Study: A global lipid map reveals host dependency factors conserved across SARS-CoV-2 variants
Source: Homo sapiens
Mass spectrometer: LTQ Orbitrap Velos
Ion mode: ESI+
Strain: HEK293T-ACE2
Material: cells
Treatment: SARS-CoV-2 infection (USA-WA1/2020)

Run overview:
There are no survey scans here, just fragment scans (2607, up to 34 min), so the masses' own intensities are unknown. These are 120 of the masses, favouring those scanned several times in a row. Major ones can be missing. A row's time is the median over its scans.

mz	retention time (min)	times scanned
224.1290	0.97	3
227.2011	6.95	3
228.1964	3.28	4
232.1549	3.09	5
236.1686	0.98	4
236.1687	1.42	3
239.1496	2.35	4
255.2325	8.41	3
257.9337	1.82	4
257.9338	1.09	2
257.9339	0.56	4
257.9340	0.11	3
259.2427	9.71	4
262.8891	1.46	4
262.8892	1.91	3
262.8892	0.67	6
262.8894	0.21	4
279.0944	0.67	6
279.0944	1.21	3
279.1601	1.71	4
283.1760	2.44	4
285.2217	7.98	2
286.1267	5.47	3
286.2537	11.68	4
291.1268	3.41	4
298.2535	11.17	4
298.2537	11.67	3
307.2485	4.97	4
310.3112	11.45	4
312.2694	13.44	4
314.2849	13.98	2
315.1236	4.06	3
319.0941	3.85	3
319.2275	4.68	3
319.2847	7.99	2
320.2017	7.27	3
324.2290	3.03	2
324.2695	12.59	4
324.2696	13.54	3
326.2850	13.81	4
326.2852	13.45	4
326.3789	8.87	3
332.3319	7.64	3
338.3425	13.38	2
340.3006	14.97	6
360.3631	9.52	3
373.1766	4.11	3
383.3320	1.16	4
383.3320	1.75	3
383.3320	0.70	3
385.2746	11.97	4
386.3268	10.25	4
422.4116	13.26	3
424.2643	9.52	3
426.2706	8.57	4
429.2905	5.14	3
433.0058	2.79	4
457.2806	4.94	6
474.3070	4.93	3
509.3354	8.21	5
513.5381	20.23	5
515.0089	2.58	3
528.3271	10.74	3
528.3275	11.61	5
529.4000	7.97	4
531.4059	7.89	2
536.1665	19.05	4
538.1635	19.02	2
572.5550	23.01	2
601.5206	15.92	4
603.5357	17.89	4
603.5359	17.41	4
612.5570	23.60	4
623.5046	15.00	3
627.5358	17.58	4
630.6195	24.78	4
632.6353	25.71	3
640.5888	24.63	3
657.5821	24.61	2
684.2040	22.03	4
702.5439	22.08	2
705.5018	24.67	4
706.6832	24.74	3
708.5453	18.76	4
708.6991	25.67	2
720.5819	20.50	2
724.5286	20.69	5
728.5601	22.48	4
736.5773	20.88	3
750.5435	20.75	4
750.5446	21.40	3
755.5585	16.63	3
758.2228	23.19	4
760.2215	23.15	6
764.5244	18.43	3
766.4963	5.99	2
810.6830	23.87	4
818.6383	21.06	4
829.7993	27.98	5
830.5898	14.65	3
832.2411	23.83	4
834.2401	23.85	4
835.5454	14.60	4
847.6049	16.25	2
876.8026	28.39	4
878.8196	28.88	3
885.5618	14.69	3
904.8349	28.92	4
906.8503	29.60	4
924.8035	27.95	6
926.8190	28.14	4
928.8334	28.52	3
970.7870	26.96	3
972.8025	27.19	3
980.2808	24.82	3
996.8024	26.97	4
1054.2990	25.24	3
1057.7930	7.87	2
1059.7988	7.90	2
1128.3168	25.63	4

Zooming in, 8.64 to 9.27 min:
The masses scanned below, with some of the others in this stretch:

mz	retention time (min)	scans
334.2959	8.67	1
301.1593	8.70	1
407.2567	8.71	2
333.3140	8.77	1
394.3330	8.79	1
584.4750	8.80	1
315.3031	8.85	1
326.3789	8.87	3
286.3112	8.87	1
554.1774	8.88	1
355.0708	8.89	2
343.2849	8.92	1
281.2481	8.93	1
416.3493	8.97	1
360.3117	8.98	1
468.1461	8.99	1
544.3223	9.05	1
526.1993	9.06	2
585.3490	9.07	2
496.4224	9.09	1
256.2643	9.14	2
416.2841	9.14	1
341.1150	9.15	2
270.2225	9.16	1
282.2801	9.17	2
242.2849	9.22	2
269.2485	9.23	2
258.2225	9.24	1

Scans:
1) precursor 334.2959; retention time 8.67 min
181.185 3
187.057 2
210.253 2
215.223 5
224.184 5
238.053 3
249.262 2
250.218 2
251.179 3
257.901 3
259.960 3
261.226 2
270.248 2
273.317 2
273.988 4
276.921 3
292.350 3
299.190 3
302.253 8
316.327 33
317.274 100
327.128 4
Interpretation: Best ion formula, uncertain: C18H40NO4+. This ion alone may not settle the call.

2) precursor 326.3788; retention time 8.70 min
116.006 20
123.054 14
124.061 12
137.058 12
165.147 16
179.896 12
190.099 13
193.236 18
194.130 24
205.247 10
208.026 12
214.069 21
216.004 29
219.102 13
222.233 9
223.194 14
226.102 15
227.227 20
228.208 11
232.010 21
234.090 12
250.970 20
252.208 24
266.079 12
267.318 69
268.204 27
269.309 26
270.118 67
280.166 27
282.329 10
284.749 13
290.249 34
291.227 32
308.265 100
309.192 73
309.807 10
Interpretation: Best ion formula, uncertain: C22H48N+. Some main peaks are unassigned, so the spectrum may be mixed.

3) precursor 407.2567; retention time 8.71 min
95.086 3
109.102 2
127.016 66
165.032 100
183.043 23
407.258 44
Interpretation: Ranked ion formulas (unconfirmed): C20H40O6P+ 0.78; C25H36NaO3+ 0.14. Top candidate: [M+H]+ of C20H39O6P. If C20H40O6P+: peaks explained: 183.043 C5H12O5P+, 165.032 C5H10O4P+, 127.016 C2H8O4P+.

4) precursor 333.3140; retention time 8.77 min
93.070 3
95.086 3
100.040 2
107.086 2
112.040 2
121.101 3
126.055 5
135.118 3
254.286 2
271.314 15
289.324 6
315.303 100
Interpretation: Losses from the precursor: H2O to 315.303. By mass alone: 126.055 C6H8NO2+. Ranked ion formulas (unconfirmed): C21H42NaO+ 0.15.

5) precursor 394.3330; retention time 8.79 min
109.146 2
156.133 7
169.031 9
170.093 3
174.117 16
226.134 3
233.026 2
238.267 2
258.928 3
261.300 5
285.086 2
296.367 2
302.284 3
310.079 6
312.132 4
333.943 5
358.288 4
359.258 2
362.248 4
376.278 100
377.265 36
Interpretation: Composition C24H44NO3+; not identified further. A better scan would help confirm this. Some main peaks are unassigned, so the spectrum may be mixed.

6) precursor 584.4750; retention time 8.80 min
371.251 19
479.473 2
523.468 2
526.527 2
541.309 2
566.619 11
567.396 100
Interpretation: Composition C30H66NO9+; not identified further. A better scan would help confirm this. Some main peaks are unassigned, so the spectrum may be mixed.

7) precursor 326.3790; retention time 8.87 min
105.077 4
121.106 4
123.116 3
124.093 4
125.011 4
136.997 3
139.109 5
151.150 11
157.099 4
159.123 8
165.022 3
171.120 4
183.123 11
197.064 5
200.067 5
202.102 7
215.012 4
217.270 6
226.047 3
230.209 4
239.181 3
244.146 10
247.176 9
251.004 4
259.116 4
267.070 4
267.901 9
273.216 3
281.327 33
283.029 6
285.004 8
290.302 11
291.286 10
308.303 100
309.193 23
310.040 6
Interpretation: Best ion formula, uncertain: C22H48N+. Some main peaks are unassigned, so the spectrum may be mixed.

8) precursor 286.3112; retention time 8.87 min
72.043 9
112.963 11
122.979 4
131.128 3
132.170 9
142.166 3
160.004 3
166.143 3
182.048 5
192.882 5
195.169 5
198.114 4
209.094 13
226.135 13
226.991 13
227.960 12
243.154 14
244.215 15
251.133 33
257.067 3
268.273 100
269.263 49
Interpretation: Best ion formula, uncertain: C18H40NO+. Some main peaks are unassigned, so the spectrum may be mixed.

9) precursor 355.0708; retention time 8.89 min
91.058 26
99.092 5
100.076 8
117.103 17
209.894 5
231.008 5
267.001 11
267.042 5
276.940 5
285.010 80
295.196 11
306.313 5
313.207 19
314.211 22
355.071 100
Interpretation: Reads as siloxane background ion. A better scan would help confirm this. (p = 0.93)

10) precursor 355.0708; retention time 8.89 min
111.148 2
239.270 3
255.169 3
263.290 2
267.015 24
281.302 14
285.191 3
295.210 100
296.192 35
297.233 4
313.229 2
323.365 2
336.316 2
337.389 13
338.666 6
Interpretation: Reads as siloxane background ion. A better scan would help confirm this. (p = 0.93)

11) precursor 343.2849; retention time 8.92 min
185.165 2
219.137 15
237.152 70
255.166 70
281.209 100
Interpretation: Composition C20H39O4+; not identified further. A better scan would help confirm this. Some main peaks are unassigned, so the spectrum may be mixed.

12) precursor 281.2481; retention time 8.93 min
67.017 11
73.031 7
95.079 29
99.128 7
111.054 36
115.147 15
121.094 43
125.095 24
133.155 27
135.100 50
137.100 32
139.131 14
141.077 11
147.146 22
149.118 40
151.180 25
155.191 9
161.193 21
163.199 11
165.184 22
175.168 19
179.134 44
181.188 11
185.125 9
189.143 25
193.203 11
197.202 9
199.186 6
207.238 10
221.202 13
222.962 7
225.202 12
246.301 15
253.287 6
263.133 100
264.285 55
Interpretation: Best ion formula, uncertain: C18H33O2+. Some main peaks are unassigned, so the spectrum may be mixed.

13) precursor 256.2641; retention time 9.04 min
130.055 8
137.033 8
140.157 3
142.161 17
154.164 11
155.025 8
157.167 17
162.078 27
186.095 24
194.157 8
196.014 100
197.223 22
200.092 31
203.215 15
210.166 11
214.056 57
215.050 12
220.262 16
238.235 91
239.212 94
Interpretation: Best ion formula, uncertain: C16H34NO+. A better scan would help confirm this. Some main peaks are unassigned, so the spectrum may be mixed.

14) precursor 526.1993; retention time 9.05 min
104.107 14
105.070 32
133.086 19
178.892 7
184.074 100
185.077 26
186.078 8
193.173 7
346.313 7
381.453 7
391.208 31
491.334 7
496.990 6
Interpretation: By mass alone: 133.086 C6H13O3+, 105.070 C8H9+, 104.107 C5H14NO+. Often a marker: 133.086 (polyethylene glycol unit); isomers are possible.

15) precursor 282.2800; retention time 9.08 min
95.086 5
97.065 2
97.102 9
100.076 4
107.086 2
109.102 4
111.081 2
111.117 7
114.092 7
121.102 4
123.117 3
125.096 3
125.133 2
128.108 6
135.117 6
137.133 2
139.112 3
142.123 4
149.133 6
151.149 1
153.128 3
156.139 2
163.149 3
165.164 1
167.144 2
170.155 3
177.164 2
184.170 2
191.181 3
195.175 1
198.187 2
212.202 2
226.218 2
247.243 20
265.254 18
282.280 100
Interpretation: A weak lead: FA 18:1 amide, C18H35NO, [M+H]+. (p = 0.61).
Fragment ions:
- 282.280 = C18H36NO+ (precursor)
- 265.254 = C18H33O+ (NH3 lost)
- 247.243 = C18H31+ (H2O + NH3 lost)
- 226.218 = C14H28NO+ (C4H8 lost)
- 212.202 = C13H26NO+ (C5H10 lost)
- 198.187 = C12H24NO+ (C6H12 lost)
- 195.175 = C13H23O+ (C5H13N lost)
- 184.170 = C11H22NO+ (C7H14 lost)
- 170.155 = C10H20NO+ (C8H16 lost)
- 167.144 = C11H19O+ (C7H17N lost)
- 165.164 = C12H21+ (C6H15NO lost)
- 156.139 = C9H18NO+ (C9H18 lost)
- 153.128 = C10H17O+ (C8H19N lost)
- 151.149 = C11H19+ (C7H17NO lost)
- 149.133 = C11H17+
- 142.123 = C8H16NO+ (C10H20 lost)
- 139.112 = C9H15O+ (C9H21N lost)
- 137.133 = C10H17+ (C8H19NO lost)
- 135.117 = C10H15+
- 128.108 = C7H14NO+ (C11H22 lost)
- 125.133 = C9H17+ (C9H19NO lost)
- 125.096 = C8H13O+ (C10H23N lost)
- 123.117 = C9H15+ (C9H21NO lost)
- 121.102 = C9H13+
- 114.092 = C6H12NO+ (C12H24 lost)
- 111.117 = C8H15+ (C10H21NO lost)
- 111.081 = C7H11O+ (C11H25N lost)
- 109.102 = C8H13+ (C10H23NO lost)
- 107.086 = C8H11+
- 100.076 = C5H10NO+ (C13H26 lost)
- 97.102 = C7H13+ (C11H23NO lost)
- 97.065 = C6H9O+ (C12H27N lost)
- 95.086 = C7H11+ (C11H25NO lost)

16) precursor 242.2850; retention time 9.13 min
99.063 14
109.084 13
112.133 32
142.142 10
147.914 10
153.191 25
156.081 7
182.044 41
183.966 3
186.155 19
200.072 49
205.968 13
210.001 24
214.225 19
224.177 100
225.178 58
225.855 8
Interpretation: Best ion formula, uncertain: C16H36N+. Some main peaks are unassigned, so the spectrum may be mixed.

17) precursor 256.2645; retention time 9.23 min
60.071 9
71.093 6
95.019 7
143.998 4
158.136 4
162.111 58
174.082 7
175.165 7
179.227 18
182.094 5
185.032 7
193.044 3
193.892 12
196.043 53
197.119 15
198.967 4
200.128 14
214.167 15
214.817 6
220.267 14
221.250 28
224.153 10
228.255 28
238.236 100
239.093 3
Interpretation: Best ion formula, uncertain: C16H34NO+. A better scan would help confirm this. Some main peaks are unassigned, so the spectrum may be mixed.

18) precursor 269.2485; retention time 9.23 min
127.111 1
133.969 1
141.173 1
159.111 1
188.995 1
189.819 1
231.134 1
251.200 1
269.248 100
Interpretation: Best ion formula, uncertain: C17H33O2+. A better scan would help confirm this.

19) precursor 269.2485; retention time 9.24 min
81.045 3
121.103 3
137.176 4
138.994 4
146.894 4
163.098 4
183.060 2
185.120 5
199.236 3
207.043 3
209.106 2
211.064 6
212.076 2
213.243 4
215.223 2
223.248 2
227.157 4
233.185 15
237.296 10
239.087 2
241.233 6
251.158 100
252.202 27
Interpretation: Composition C17H33O2+; not identified further. A better scan would help confirm this. Some main peaks are unassigned, so the spectrum may be mixed.

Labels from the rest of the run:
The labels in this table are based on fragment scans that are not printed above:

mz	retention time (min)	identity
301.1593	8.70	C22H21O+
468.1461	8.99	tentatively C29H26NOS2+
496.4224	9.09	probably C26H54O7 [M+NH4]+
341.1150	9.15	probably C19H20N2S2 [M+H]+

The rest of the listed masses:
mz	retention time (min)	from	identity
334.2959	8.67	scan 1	tentatively C18H40NO4+
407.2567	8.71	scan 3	not assigned
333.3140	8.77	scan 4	not assigned
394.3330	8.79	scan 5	probably C24H44NO3+ (the spectrum may be mixed)
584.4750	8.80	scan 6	probably C30H66NO9+ (the spectrum may be mixed)
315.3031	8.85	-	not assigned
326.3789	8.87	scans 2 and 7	tentatively C22H48N+ (the spectrum may be mixed)
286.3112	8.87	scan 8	tentatively C18H40NO+ (the spectrum may be mixed)
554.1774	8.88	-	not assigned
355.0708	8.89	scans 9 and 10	probably a siloxane background ion
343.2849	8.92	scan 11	probably C20H39O4+ (the spectrum may be mixed)
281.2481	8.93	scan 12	tentatively C18H33O2+ (the spectrum may be mixed)
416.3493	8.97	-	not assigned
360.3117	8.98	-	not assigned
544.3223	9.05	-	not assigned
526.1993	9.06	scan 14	not assigned
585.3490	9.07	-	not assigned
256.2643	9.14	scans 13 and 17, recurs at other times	tentatively C16H34NO+ (the spectrum may be mixed) (perhaps background, or a peak's tail)
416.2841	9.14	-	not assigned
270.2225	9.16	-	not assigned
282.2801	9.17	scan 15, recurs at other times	tentatively FA 18:1 amide, C18H35NO [M+H]+, usually a lab contaminant (perhaps background, or a peak's tail)
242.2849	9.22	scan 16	tentatively C16H36N+ (the spectrum may be mixed)
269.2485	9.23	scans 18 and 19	tentatively C17H33O2+
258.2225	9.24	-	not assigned